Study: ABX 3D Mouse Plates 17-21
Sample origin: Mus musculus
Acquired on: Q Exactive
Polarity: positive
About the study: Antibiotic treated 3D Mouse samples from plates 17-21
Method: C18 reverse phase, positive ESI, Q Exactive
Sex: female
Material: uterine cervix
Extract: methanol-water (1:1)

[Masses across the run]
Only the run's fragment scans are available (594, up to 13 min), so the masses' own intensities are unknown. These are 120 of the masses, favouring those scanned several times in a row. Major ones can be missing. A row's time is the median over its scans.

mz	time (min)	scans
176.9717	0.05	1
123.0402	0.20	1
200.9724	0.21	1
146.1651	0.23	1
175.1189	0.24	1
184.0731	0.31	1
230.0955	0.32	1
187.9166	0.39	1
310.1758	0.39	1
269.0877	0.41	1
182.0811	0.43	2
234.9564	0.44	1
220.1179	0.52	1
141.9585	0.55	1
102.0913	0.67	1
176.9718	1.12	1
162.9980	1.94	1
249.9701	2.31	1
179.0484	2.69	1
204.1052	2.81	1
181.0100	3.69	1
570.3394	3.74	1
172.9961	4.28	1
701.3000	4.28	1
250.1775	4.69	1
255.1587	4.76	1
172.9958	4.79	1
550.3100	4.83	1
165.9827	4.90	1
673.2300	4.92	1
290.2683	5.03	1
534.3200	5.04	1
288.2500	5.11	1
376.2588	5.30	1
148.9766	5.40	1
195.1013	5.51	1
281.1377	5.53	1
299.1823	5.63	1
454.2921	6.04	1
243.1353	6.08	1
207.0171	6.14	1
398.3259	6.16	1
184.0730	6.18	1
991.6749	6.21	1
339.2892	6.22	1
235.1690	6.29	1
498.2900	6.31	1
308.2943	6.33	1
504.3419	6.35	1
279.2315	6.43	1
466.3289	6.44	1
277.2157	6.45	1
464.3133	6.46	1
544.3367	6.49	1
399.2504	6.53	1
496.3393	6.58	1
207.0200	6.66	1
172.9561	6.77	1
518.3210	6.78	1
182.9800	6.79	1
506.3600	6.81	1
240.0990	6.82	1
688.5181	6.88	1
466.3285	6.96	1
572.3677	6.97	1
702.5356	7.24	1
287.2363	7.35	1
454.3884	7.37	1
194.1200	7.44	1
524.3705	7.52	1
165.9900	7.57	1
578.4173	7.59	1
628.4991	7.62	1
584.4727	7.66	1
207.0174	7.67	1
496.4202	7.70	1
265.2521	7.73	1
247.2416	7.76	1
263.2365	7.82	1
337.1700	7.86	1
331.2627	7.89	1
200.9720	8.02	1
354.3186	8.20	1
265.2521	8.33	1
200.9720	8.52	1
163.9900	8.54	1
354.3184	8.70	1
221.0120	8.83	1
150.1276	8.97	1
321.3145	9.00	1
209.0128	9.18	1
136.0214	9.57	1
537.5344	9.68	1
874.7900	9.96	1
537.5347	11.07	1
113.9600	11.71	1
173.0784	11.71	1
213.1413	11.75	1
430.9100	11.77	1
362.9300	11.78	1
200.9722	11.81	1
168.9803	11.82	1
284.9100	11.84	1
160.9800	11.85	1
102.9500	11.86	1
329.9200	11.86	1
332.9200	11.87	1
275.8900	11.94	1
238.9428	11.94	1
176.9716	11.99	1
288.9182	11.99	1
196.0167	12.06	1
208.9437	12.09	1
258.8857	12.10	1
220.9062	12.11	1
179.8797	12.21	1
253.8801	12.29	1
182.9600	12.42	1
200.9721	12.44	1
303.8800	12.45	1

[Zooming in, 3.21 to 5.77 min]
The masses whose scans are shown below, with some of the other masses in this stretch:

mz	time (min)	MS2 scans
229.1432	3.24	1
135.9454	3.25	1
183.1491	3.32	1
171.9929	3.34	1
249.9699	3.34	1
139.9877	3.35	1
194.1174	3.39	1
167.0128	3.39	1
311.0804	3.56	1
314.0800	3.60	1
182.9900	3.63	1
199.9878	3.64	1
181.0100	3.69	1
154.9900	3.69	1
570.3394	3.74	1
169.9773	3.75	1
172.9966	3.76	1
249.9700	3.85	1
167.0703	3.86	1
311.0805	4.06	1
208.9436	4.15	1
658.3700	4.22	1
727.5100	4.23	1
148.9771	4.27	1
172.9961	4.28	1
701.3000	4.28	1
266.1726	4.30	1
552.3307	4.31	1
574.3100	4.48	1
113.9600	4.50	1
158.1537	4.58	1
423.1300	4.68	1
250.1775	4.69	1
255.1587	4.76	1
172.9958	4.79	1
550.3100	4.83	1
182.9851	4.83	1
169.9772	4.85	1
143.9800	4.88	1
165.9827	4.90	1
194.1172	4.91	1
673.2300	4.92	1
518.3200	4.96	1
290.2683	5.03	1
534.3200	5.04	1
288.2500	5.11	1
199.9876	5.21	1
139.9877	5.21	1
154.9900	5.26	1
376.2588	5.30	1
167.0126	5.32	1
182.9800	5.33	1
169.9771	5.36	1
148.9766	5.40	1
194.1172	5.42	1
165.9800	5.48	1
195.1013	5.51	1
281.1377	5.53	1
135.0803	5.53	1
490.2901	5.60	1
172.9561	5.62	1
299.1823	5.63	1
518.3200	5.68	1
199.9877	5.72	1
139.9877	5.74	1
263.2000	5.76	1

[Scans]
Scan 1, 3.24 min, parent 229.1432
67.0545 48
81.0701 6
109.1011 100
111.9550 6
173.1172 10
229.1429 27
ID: Ion C12H21O4+, likely [M+H]+ of C12H20O4; structure open.
Peaks: 229.1429: C12H21O4+ precursor | 173.1172: C9H17O3+ (C3H4O lost) | 109.1011: C8H13+ | 81.0701: C6H9+ | 67.0545: C5H7+
Ranked candidates for C12H20O4 [M+H]+: [4-(acetyloxymethyl)cyclohexyl]methyl acetate, CC(=O)OCC1CCC(COC(C)=O)CC1: 7% | CCOC(=O)C(C)CC=CCC(C)C(=O)O (in silico): 3% | none of these: 90%

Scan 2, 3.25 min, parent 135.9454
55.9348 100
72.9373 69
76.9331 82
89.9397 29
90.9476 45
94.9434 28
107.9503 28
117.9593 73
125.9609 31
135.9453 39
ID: Reads as inorganic or metal-containing ion.

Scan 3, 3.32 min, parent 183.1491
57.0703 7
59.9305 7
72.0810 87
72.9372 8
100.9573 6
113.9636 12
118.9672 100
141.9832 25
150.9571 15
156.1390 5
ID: Ion formula probably C10H19N2O+. Much of the strong signal is not assigned to this ion.

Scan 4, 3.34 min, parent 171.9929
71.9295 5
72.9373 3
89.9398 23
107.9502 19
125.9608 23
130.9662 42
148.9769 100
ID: Reads as inorganic or metal-containing ion.

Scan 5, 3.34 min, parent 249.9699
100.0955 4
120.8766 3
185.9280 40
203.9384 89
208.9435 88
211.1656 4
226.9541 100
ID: Reads as inorganic or metal-containing ion.

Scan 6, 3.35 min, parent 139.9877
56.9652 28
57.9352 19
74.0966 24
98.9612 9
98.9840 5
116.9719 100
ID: Reads as inorganic or metal-containing ion.

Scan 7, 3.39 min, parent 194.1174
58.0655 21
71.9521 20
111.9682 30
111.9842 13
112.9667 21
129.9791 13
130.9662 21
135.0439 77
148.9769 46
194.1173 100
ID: Tentatively (4-carboxyphenyl)methyl-trimethylazanium, C[N+](C)(C)Cc1ccc(C(=O)O)cc1 (C11H16NO2, [M]+).

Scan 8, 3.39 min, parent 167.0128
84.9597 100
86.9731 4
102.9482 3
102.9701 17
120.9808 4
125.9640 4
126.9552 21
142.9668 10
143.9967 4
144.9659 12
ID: Reads as inorganic or metal-containing ion.

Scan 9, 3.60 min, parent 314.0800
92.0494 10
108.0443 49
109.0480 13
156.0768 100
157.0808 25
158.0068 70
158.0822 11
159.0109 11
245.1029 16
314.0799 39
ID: No confident match or formula.

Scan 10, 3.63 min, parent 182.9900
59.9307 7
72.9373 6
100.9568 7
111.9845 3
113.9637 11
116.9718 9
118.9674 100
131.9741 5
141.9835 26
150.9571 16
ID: Reads as inorganic or metal-containing ion.

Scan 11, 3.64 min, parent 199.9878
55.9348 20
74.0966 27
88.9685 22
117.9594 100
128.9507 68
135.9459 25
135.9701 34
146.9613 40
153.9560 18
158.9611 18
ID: Reads as inorganic or metal-containing ion.

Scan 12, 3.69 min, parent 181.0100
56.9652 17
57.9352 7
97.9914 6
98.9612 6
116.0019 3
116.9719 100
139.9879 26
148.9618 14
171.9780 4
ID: Reads as inorganic or metal-containing ion.

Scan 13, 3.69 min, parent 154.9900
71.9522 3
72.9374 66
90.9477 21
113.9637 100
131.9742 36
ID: Reads as inorganic or metal-containing ion.

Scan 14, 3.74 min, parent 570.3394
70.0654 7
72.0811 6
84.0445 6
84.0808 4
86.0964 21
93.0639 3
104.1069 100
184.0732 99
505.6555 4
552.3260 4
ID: A weak lead: LPC 18:1;O3, C26H52NO10P, [M+H]+.
Peaks: 184.0732: C5H15NO4P+ | 104.1069: C5H14NO+ | 86.0964: C5H12N+ | 84.0808: C5H10N+ | 84.0445: C4H6NO+ | 72.0811: C4H10N+ | 70.0654: C4H8N+

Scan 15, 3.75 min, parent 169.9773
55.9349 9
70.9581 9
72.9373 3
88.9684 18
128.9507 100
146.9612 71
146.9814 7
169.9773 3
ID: Reads as inorganic or metal-containing ion.

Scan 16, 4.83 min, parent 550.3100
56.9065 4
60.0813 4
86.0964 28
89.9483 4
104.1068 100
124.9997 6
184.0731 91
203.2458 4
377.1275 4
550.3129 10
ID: No confident match or formula.

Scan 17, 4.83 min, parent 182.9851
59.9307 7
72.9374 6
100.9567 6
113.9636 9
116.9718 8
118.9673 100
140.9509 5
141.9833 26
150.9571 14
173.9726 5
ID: Reads as inorganic or metal-containing ion.

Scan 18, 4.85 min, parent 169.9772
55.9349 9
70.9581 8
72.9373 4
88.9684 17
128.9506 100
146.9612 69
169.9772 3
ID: Reads as inorganic or metal-containing ion.

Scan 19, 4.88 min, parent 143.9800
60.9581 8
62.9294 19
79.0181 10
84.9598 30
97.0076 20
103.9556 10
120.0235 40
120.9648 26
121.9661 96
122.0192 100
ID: Reads as inorganic or metal-containing ion.

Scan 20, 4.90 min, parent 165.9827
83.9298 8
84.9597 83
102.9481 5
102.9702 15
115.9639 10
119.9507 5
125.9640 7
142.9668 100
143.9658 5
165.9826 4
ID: Reads as inorganic or metal-containing ion.

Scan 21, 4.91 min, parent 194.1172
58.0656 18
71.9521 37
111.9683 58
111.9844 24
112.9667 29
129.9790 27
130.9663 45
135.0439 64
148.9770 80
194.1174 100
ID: Ion formula C11H16NO2+; adduct and structure open. Much of the strong signal is not assigned to this ion.

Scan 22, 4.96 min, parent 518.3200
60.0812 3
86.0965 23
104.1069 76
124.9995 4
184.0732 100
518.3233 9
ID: Unassigned.

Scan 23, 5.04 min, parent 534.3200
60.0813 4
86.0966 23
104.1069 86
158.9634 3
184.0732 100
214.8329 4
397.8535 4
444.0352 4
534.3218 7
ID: Probably PC 18:2, C26H48NO8P, as [M+H]+.
Peaks: 534.3218: C26H49NO8P+ precursor | 184.0732: C5H15NO4P+ | 104.1069: C5H14NO+ | 86.0966: C5H12N+ | 60.0813: C3H10N+

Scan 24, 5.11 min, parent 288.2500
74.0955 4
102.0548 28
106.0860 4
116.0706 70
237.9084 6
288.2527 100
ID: Not annotated.

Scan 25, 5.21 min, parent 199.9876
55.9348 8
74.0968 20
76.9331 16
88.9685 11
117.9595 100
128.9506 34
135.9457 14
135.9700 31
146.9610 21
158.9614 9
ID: Reads as inorganic or metal-containing ion.

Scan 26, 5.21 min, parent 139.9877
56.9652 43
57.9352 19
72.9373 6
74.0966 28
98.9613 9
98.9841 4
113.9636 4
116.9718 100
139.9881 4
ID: Reads as inorganic or metal-containing ion.

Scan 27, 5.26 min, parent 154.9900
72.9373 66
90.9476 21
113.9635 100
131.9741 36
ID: Reads as inorganic or metal-containing ion.

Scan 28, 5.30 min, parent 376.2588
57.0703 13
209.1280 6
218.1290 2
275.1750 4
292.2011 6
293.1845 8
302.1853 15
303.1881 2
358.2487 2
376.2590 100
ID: [M+H]+ of C21H33N3O3, probably CC(C)(C)C(=O)Nc1cc(NC(=O)C(C)(C)C)cc(NC(=O)C(C)(C)C)c1. Class: Benzene and substituted derivatives.
Peaks: 376.2590: C21H34N3O3+ precursor | 358.2487: C21H32N3O2+ (H2O lost) | 302.1853: C17H24N3O2+ (C4H10O lost) | 292.2011: C16H26N3O2+ (*Nc1cc(NC(=O)C(C)(C)C)cc(NC(=O)C(C)(C)C)c1) | 275.1750: C16H23N2O2+ (*c1cc(NC(=O)C(C)(C)C)cc(NC(=O)C(C)(C)C)c1) | 218.1290: C12H16N3O+ | 209.1280: C11H17N2O2+ | 57.0703: C4H9+ (*C(C)(C)C)
Ranked candidates for C21H33N3O3 [M+H]+: CC(C)(C)C(=O)Nc1cc(NC(=O)C(C)(C)C)cc(NC(=O)C(C)(C)C)c1: 74% | none of these: 26%

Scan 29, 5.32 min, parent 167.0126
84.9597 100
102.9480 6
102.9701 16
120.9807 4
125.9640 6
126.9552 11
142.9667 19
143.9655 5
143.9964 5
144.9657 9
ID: Reads as inorganic or metal-containing ion.

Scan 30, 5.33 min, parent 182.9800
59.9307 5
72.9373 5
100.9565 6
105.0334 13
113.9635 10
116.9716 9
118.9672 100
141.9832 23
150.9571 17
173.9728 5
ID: Reads as inorganic or metal-containing ion.

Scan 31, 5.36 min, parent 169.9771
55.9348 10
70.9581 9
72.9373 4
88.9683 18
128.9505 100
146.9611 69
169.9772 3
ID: Reads as inorganic or metal-containing ion.

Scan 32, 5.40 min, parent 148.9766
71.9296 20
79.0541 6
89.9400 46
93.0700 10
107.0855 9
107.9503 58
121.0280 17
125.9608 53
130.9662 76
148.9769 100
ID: Reads as inorganic or metal-containing ion.

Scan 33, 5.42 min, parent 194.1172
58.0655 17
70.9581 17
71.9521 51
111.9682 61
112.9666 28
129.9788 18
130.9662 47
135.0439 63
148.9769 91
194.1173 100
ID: Ion formula C11H16NO2+; adduct and structure open. Much of the strong signal is not assigned to this ion.

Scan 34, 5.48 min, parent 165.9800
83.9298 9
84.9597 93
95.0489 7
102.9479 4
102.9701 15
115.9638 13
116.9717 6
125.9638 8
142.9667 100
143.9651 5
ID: Reads as inorganic or metal-containing ion.

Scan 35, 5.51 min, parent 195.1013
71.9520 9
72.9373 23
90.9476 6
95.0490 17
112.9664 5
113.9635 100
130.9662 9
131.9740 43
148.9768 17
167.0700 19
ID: Ion C11H15O3+, likely [M+H]+ of C11H14O3; structure open. Much of the strong signal is not assigned to this ion.

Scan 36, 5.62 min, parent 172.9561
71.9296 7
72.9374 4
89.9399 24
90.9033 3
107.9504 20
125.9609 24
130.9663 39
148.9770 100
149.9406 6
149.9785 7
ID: Reads as inorganic or metal-containing ion.

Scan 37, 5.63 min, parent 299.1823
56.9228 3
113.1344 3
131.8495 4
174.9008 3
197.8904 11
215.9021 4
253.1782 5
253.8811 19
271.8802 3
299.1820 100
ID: Reads as inorganic or metal-containing ion. This scan alone may not settle the call.

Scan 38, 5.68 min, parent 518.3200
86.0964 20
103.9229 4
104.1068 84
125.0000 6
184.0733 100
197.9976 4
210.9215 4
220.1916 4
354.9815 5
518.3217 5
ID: Not annotated.

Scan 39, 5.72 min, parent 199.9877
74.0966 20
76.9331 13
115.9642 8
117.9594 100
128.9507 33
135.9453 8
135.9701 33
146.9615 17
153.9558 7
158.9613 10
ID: Reads as inorganic or metal-containing ion.

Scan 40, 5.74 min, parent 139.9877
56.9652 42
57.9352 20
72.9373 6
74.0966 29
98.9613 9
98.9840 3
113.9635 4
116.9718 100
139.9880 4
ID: Reads as inorganic or metal-containing ion.

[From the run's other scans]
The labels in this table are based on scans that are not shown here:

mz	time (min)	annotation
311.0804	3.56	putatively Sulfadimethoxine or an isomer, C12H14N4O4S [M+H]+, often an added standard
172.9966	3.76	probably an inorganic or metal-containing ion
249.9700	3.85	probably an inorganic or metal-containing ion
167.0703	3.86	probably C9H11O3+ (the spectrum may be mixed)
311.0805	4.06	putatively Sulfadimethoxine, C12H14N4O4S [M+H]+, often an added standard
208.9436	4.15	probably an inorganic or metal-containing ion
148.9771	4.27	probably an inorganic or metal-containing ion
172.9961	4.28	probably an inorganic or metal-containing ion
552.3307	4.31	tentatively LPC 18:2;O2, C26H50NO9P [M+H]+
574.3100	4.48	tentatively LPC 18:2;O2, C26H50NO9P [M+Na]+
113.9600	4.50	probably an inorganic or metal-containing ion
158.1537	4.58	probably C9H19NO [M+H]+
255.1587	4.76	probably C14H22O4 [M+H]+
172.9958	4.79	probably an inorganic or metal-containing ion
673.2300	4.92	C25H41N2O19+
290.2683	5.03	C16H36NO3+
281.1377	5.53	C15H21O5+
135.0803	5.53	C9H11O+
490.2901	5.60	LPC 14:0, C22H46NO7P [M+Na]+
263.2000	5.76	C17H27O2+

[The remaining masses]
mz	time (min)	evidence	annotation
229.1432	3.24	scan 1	probably C12H20O4 [M+H]+
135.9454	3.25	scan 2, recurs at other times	probably an inorganic or metal-containing ion (perhaps background, or a peak's tail)
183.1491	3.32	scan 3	tentatively C10H19N2O+ (the spectrum may be mixed)
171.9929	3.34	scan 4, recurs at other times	probably an inorganic or metal-containing ion (perhaps background, or a peak's tail)
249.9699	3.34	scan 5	probably an inorganic or metal-containing ion
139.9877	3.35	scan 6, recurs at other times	probably an inorganic or metal-containing ion (perhaps background, or a peak's tail)
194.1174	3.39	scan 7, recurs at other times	tentatively (4-carboxyphenyl)methyl-trimethylazanium, C11H16NO2 [M]+, usually a lab contaminant (perhaps background, or a peak's tail)
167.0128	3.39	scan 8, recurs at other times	probably an inorganic or metal-containing ion (perhaps background, or a peak's tail)
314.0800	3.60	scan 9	unassigned
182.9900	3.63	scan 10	probably an inorganic or metal-containing ion
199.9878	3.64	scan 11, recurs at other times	probably an inorganic or metal-containing ion (perhaps background, or a peak's tail)
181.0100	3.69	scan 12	probably an inorganic or metal-containing ion
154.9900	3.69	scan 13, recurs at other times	probably an inorganic or metal-containing ion (perhaps background, or a peak's tail)
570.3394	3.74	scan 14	tentatively LPC 18:1;O3, C26H52NO10P [M+H]+
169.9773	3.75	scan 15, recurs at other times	probably an inorganic or metal-containing ion (perhaps background, or a peak's tail)
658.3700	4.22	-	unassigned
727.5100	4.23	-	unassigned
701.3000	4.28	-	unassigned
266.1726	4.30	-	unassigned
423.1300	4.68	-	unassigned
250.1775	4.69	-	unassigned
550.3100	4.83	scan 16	unassigned
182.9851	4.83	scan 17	probably an inorganic or metal-containing ion
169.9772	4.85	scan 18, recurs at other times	probably an inorganic or metal-containing ion (perhaps background, or a peak's tail)
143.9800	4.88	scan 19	probably an inorganic or metal-containing ion
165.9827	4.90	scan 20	probably an inorganic or metal-containing ion
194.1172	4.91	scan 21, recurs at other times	probably C11H16NO2+ (the spectrum may be mixed) (perhaps background, or a peak's tail)
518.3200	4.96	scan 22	unassigned
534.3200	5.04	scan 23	likely PC 18:2, C26H48NO8P [M+H]+
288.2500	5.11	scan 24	unassigned
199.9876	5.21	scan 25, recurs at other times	probably an inorganic or metal-containing ion (perhaps background, or a peak's tail)
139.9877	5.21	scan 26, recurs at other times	probably an inorganic or metal-containing ion (perhaps background, or a peak's tail)
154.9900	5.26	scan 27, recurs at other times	probably an inorganic or metal-containing ion (perhaps background, or a peak's tail)
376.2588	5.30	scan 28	likely CC(C)(C)C(=O)Nc1cc(NC(=O)C(C)(C)C)cc(NC(=O)C(C)(C)C)c1, C21H33N3O3 [M+H]+, usually a lab contaminant
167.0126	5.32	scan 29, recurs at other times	probably an inorganic or metal-containing ion (perhaps background, or a peak's tail)
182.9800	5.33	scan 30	probably an inorganic or metal-containing ion
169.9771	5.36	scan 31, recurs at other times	probably an inorganic or metal-containing ion (perhaps background, or a peak's tail)
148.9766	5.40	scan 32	probably an inorganic or metal-containing ion
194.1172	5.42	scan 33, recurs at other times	probably C11H16NO2+ (the spectrum may be mixed) (perhaps background, or a peak's tail)
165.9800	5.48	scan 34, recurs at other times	probably an inorganic or metal-containing ion (perhaps background, or a peak's tail)
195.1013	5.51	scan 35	probably C11H14O3 [M+H]+ (the spectrum may be mixed)
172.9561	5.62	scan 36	probably an inorganic or metal-containing ion
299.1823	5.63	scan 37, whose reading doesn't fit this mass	unassigned
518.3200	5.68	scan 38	unassigned
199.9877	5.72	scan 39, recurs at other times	probably an inorganic or metal-containing ion (perhaps background, or a peak's tail)
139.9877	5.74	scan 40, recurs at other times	probably an inorganic or metal-containing ion (perhaps background, or a peak's tail)